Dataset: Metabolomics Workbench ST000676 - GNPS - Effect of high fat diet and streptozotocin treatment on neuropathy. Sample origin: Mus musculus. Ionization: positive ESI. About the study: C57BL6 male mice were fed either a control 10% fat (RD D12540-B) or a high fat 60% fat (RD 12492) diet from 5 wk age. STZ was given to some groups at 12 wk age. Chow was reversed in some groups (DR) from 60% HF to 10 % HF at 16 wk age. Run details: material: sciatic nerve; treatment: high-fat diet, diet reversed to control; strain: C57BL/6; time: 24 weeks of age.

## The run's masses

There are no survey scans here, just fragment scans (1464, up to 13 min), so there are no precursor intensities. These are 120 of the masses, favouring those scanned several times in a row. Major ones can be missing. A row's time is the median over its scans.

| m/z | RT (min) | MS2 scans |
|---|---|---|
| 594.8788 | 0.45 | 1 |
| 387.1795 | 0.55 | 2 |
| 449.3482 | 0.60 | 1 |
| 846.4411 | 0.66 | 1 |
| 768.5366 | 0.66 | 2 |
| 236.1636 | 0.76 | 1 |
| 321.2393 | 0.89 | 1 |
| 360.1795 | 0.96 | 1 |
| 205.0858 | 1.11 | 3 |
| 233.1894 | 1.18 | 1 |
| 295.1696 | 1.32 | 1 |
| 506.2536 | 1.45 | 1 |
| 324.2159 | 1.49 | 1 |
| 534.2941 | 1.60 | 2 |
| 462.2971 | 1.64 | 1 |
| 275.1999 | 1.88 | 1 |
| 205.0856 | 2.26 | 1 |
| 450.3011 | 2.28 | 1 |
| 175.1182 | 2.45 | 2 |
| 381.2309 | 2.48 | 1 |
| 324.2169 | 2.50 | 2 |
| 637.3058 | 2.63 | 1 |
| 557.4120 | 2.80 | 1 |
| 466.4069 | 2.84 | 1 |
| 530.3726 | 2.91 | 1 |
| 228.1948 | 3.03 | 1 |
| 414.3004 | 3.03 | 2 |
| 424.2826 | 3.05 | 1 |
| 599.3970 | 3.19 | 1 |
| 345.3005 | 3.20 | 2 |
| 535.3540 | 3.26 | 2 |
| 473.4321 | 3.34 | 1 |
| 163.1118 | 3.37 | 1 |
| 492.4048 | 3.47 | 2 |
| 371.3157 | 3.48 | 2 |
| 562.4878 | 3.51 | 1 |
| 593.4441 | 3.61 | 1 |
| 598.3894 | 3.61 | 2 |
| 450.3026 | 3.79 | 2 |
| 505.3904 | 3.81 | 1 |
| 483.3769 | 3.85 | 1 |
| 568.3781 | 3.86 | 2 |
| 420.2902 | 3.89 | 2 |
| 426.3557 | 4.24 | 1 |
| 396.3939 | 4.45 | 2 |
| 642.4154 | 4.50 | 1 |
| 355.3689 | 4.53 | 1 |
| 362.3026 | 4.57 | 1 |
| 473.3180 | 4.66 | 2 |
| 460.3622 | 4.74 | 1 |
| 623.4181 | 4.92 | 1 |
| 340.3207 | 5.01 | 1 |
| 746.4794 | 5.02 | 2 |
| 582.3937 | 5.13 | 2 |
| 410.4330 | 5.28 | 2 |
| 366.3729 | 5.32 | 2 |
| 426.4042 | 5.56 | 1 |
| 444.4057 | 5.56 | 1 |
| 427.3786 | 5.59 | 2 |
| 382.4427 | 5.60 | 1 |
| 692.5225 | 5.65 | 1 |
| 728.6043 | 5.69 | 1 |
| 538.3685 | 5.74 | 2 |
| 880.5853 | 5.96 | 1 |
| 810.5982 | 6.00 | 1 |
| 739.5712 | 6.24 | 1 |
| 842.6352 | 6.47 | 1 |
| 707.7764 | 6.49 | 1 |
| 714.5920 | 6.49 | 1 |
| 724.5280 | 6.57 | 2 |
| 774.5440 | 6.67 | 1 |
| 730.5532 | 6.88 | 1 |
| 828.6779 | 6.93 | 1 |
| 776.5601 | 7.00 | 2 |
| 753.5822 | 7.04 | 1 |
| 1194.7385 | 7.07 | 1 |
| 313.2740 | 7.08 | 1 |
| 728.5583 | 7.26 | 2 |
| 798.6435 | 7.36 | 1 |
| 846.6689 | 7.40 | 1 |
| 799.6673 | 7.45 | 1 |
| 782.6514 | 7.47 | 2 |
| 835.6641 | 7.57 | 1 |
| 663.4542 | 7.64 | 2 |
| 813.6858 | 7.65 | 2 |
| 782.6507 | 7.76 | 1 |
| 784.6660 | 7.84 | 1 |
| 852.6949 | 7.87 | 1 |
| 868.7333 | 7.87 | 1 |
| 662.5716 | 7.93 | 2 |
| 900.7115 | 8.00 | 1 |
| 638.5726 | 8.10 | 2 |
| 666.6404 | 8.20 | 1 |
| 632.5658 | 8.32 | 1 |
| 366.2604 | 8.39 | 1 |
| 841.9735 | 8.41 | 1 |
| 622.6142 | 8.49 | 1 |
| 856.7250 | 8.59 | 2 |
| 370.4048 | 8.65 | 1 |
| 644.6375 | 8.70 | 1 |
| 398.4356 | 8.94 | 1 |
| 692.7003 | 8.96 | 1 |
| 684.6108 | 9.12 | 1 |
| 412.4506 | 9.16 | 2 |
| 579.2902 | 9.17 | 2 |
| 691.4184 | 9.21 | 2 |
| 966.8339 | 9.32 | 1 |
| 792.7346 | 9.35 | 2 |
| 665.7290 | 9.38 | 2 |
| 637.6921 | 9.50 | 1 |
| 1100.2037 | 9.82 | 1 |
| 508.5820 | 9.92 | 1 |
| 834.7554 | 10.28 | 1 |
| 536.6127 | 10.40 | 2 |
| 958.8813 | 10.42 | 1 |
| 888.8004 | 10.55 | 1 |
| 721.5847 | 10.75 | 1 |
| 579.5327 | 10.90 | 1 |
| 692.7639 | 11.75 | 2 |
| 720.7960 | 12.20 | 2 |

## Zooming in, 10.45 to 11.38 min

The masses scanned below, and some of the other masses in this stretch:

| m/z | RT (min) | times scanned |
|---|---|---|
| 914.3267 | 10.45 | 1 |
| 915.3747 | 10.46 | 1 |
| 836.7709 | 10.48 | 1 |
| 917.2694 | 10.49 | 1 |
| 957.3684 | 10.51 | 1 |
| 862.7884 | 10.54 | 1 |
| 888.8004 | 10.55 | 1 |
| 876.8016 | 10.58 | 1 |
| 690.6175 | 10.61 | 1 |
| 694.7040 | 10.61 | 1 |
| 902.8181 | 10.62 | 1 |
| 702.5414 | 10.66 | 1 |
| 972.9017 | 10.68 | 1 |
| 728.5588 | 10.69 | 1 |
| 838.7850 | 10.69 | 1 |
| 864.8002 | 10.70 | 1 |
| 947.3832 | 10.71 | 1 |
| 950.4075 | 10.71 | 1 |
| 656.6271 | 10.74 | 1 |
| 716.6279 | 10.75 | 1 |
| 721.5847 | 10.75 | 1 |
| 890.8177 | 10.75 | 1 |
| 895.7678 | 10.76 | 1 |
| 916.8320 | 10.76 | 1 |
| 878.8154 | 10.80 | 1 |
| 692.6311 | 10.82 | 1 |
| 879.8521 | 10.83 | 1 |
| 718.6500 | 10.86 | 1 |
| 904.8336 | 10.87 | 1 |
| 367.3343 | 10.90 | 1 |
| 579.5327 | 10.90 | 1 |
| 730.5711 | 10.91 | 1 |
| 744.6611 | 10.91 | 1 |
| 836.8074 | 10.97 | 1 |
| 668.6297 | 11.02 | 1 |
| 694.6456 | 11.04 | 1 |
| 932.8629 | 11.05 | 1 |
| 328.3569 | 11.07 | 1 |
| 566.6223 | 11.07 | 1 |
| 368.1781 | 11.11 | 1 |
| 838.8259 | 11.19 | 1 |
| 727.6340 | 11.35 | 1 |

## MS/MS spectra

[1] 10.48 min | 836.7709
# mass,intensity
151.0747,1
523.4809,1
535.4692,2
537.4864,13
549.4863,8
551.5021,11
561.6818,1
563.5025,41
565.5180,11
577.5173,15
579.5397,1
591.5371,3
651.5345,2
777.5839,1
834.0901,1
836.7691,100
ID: triacylglycerol; TG 49:1; C52H98O6; [M+NH4]+.
Annotated peaks:
535.4692 = C34H63O4+
537.4864 = C34H65O4+
549.4863 = C35H65O4+
551.5021 = C35H67O4+
563.5025 = C36H67O4+
565.5180 = C36H69O4+
577.5173 = C37H69O4+
591.5371 = C38H71O4+
836.7691 = precursor

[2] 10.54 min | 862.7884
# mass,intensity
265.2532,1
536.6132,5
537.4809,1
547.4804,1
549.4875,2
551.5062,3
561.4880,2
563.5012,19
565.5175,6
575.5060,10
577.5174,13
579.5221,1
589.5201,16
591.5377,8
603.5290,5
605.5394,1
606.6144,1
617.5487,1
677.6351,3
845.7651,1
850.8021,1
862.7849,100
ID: Ion formula C54H104NO6+; adduct and structure open. (p = 1.00). Class: Glycerolipids.
Annotated peaks:
536.6132 = C37H78N+
549.4875 = C35H65O4+
551.5062 = C35H67O4+
561.4880 = C36H65O4+
563.5012 = C36H67O4+
565.5175 = C36H69O4+
575.5060 = C37H67O4+
577.5174 = C37H69O4+
589.5201 = C38H69O4+
591.5377 = C38H71O4+
606.6144 = C40H80NO2+
617.5487 = C40H73O4+
862.7849 = precursor

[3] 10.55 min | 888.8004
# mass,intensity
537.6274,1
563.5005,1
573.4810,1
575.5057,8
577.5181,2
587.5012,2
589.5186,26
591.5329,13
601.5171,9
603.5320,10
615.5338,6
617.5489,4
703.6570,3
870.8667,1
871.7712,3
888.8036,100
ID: Lipid: TG 53:3 (C56H102O6, [M+NH4]+).
Annotated peaks:
575.5057 = C37H67O4+
577.5181 = C37H69O4+
587.5012 = C38H67O4+
589.5186 = C38H69O4+
591.5329 = C38H71O4+
601.5171 = C39H69O4+
603.5320 = C39H71O4+
615.5338 = C40H71O4+
617.5489 = C40H73O4+
703.6570 = C46H87O4+
871.7712 = C56H103O6+ (NH3 lost)
888.8036 = precursor

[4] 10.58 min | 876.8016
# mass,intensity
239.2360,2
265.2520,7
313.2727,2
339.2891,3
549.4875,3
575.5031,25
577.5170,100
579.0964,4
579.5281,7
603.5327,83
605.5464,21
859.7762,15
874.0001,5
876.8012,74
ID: [M+NH4]+ of TG 52:2, C55H102O6 (rule-based lipid annotation).
Annotated peaks:
265.2520 = C18H33O+
575.5031 = C37H67O4+
577.5170 = C37H69O4+
603.5327 = C39H71O4+
605.5464 = C39H73O4+
859.7762 = C55H103O6+ (NH3 lost)
876.8012 = precursor

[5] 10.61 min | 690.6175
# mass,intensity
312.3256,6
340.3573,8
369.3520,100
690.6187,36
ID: [M+NH4]+ of CE 20:4, C47H76O2 (rule-based lipid annotation).
Annotated peaks:
312.3256 = C20H42NO+
340.3573 = C22H46NO+
369.3520 = C27H45+
690.6187 = precursor

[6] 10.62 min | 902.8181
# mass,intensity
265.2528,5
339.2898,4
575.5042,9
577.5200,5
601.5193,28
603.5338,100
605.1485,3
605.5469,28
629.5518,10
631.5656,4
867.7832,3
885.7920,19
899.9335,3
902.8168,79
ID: Level 3: TG 54:3 | C57H104O6 | [M+NH4]+.
Annotated peaks:
265.2528 = C18H33O+
339.2898 = C21H39O3+
575.5042 = C37H67O4+
577.5200 = C37H69O4+
601.5193 = C39H69O4+
603.5338 = C39H71O4+
605.5469 = C39H73O4+
629.5518 = C41H73O4+
885.7920 = C57H105O6+ (NH3 lost)
902.8168 = precursor

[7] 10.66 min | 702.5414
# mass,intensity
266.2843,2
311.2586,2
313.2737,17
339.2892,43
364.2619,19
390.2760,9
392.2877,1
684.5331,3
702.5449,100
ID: Likely formula C39H76NO7P ([M+H]+, ion C39H77NO7P+). (p = 0.99). Class: Glycerophospholipids.
Annotated peaks:
311.2586 = C19H35O3+
313.2737 = C19H37O3+
339.2892 = C21H39O3+
390.2760 = C20H41NO4P+
684.5331 = C39H75NO6P+ (H2O lost)
702.5449 = precursor

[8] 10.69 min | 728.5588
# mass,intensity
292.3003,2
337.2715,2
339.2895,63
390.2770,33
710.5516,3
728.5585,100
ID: Likely formula C41H78NO7P ([M+H]+, ion C41H79NO7P+). (p = 1.00). Class: Glycerophospholipids.
Annotated peaks:
339.2895 = C21H39O3+
710.5516 = C41H77NO6P+ (H2O lost)
728.5585 = precursor

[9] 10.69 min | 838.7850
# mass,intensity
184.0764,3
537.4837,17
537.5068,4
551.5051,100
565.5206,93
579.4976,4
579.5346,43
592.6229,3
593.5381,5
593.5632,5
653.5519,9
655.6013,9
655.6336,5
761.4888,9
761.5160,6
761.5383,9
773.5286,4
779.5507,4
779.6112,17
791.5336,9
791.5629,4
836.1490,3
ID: Lipid: TG 49:0 (C52H100O6, [M+NH4]+).
Annotated peaks:
551.5051 = C35H67O4+
565.5206 = C36H69O4+
579.5346 = C37H71O4+

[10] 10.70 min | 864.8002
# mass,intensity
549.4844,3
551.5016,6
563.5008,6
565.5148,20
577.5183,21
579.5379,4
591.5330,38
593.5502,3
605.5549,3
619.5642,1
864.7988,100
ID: triacylglycerol; TG 51:1; C54H102O6; [M+NH4]+.
Annotated peaks:
549.4844 = C35H65O4+
551.5016 = C35H67O4+
563.5008 = C36H67O4+
577.5183 = C37H69O4+
579.5379 = C37H71O4+
591.5330 = C38H71O4+
593.5502 = C38H73O4+
864.7988 = precursor

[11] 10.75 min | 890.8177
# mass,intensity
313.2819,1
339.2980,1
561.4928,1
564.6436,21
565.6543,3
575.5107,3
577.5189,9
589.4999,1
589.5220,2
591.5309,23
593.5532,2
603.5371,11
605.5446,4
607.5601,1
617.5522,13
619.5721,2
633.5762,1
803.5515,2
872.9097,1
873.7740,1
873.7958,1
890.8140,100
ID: Ion formula C56H108NO6+; adduct and structure open. (p = 1.00). Class: Glycerolipids.
Annotated peaks:
564.6436 = C39H82N+
577.5189 = C37H69O4+
589.5220 = C38H69O4+
591.5309 = C38H71O4+
593.5532 = C38H73O4+
603.5371 = C39H71O4+
617.5522 = C40H73O4+
873.7958 = C56H105O6+ (NH3 lost)
890.8140 = precursor

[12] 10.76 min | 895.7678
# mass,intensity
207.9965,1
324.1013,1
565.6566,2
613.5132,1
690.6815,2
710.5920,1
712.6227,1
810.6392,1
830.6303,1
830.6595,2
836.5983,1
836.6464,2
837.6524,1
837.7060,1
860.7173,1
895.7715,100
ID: Ion formula C56H104NaO6+; adduct and structure open. Another ion of the same compound would help confirm this.

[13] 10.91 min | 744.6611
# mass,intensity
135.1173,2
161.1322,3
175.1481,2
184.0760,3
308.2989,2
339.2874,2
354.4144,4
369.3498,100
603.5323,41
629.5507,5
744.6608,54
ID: cholesteryl ester; CE 24:5; C51H82O2; [M+NH4]+.
Annotated peaks:
369.3498 = C27H45+
744.6608 = precursor

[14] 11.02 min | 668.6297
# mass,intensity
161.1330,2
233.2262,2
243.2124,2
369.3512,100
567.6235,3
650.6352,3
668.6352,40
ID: Likely formula C45H78O2 ([M+NH4]+, ion C45H82NO2+). (p = 0.99). Class: Steroids and steroid derivatives.
Annotated peaks:
369.3512 = C27H45+
668.6352 = precursor

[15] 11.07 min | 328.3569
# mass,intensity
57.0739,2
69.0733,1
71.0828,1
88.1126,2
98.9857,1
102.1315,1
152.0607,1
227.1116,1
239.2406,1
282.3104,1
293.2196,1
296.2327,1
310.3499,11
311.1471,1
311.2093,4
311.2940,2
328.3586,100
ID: Tentative composition C21H46NO+.

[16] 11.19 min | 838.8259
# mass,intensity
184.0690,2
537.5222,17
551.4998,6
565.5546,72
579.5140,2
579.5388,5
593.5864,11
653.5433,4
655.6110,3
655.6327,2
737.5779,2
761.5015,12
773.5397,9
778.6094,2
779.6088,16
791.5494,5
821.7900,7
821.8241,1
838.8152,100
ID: Tentative composition C53H108NO5+.
Annotated peaks:
537.5222 = C35H69O3+
565.5546 = C37H73O3+
593.5864 = C39H77O3+
821.7900 = C53H105O5+ (NH3 lost)
838.8152 = precursor

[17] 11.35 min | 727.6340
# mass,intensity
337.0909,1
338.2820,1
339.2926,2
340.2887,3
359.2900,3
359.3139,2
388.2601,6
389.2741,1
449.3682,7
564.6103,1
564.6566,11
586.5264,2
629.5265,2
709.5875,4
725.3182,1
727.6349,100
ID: Tentative composition C49H84NaO2+. Another ion of the same compound would help confirm this.

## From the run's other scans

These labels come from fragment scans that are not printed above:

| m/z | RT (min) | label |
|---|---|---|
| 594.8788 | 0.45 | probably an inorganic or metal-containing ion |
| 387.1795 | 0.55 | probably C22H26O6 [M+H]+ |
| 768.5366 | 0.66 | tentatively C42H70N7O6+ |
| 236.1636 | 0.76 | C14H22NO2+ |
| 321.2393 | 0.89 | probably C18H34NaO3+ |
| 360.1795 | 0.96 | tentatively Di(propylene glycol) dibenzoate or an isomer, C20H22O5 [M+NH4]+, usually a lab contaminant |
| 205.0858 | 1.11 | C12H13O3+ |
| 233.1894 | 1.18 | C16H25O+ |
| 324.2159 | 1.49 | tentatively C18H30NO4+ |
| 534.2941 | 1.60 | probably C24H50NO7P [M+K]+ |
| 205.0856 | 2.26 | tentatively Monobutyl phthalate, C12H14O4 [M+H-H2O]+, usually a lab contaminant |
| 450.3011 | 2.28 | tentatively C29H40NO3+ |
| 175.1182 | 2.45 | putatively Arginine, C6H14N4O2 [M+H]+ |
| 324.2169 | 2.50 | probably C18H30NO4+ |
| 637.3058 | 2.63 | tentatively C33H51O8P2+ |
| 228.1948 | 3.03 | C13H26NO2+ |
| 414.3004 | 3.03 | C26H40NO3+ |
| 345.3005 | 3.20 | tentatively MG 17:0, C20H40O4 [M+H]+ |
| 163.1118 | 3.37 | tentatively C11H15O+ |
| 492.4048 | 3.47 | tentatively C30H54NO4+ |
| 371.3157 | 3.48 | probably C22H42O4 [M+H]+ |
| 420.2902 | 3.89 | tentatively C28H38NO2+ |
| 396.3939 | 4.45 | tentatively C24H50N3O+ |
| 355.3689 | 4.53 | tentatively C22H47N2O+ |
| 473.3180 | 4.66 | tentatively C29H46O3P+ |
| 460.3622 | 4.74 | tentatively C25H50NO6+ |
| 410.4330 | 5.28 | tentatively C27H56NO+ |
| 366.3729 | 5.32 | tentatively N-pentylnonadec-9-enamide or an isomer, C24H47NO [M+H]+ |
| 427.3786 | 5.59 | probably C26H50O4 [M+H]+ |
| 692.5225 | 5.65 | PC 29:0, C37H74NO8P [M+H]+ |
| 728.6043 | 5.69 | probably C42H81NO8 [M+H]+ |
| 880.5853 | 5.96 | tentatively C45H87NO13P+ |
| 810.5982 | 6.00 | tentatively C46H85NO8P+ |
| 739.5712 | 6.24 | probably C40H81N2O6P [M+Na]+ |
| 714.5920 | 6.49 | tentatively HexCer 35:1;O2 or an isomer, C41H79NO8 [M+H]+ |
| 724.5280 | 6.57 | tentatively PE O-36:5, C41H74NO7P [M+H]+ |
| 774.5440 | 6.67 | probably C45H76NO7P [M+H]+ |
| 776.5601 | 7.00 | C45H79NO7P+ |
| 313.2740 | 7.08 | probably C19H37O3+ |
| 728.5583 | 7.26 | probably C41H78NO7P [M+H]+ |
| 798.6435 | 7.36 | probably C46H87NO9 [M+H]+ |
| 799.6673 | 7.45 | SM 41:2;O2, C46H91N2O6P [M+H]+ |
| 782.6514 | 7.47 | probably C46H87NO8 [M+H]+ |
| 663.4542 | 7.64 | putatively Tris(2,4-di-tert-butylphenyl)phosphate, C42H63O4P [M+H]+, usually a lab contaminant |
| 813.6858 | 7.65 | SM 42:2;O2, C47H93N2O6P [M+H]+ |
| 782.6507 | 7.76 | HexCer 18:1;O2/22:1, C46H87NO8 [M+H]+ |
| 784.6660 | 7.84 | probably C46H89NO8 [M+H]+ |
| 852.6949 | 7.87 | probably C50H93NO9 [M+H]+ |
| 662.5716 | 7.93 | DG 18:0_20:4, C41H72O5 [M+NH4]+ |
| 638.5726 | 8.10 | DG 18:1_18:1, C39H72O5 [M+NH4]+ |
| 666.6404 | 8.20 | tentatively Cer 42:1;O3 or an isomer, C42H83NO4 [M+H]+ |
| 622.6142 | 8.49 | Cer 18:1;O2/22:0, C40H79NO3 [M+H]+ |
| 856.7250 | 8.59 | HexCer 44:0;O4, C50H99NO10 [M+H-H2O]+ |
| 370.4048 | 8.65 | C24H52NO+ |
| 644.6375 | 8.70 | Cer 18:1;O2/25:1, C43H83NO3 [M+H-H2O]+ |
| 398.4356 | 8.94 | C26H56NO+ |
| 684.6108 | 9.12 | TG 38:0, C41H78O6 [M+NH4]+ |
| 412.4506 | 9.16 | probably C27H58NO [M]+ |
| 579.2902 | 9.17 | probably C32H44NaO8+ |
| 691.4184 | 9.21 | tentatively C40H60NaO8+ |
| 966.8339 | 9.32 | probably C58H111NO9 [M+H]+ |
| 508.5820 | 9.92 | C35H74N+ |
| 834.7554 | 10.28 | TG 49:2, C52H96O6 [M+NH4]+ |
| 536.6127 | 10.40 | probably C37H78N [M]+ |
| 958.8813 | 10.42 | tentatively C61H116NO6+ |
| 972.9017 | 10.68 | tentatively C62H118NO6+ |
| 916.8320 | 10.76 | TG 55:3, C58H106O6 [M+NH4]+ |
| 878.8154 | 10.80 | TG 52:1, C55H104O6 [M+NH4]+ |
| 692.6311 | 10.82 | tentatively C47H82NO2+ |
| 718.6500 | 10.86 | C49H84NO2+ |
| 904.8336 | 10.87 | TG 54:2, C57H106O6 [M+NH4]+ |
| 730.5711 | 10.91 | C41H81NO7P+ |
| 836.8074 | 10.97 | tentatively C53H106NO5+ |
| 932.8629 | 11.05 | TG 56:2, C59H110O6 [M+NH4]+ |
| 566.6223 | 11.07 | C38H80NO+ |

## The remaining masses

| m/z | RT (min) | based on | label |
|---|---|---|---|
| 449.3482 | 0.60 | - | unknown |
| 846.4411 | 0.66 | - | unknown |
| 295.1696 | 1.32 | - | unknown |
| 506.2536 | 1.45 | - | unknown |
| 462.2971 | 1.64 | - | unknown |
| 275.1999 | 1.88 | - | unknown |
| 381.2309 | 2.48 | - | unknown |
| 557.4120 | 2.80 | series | likely a PEG-type polymer or detergent, one of a series with steps of C2H4O |
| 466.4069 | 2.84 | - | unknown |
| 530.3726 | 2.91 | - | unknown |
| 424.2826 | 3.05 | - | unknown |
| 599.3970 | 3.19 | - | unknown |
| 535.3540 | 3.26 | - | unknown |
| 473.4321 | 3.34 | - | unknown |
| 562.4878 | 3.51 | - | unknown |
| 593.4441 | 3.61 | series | likely a PEG-type polymer or detergent, one of a series with steps of C2H4O |
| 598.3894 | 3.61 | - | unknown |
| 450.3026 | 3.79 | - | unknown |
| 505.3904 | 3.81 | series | likely a PEG-type polymer or detergent, one of a series with steps of C2H4O |
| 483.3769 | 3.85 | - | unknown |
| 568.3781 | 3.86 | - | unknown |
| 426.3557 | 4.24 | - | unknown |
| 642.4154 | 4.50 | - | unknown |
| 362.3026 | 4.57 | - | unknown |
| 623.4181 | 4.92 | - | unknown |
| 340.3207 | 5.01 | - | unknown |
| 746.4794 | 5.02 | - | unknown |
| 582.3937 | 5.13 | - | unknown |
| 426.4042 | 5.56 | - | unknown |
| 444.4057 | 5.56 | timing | probably [M+NH4]+ of the molecule that gives 427.3786 (C26H50O4) |
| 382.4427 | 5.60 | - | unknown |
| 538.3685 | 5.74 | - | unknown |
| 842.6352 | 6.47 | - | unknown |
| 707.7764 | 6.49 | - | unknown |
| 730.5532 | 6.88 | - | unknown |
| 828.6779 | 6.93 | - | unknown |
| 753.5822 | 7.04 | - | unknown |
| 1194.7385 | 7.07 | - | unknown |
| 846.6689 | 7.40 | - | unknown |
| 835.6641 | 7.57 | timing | probably [M+Na]+ of the molecule that gives 813.6858 (SM 42:2;O2) |
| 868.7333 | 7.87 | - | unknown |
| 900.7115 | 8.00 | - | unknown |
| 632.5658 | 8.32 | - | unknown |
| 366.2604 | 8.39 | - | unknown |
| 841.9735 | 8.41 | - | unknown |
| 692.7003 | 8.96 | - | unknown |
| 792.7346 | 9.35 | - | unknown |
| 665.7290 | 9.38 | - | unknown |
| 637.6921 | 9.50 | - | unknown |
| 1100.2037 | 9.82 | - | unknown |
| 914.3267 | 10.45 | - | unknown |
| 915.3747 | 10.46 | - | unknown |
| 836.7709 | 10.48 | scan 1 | TG 49:1, C52H98O6 [M+NH4]+ |
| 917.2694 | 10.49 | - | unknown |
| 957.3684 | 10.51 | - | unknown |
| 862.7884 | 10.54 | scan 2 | C54H104NO6+ |
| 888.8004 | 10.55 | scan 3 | TG 53:3, C56H102O6 [M+NH4]+ |
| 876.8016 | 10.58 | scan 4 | TG 52:2, C55H102O6 [M+NH4]+ |
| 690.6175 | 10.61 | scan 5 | CE 20:4, C47H76O2 [M+NH4]+ |
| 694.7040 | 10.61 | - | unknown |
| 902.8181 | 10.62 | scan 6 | TG 54:3, C57H104O6 [M+NH4]+ |
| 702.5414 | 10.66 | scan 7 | probably C39H76NO7P [M+H]+ |
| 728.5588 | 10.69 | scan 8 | probably C41H78NO7P [M+H]+ |
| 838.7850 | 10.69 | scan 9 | TG 49:0, C52H100O6 [M+NH4]+ |
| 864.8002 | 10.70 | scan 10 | TG 51:1, C54H102O6 [M+NH4]+ |
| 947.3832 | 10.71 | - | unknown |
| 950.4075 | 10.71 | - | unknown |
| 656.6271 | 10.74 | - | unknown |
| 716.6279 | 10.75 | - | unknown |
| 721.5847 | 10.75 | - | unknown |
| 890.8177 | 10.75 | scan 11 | C56H108NO6+ |
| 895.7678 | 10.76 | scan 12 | probably C56H104NaO6+ |
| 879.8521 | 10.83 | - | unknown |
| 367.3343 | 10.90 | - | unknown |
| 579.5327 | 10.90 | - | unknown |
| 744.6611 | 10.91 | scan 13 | CE 24:5, C51H82O2 [M+NH4]+ |
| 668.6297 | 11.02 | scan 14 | probably C45H78O2 [M+NH4]+ |
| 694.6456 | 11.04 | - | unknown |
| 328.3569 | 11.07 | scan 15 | tentatively C21H46NO+ |
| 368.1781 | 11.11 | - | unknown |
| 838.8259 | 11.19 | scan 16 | tentatively C53H108NO5+ |
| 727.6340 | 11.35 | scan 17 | tentatively C49H84NaO2+ |
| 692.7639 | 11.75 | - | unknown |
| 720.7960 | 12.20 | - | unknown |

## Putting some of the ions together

- At 5.59 min, 2 masses probably come from one molecule, C26H50O4: 427.3786 [M+H]+ and 444.4057 [M+NH4]+.
- At 7.65 min, 2 masses probably come from one molecule, SM 42:2;O2 (C47H93N2O6P): 813.6858 [M+H]+ and 835.6641 [M+Na]+.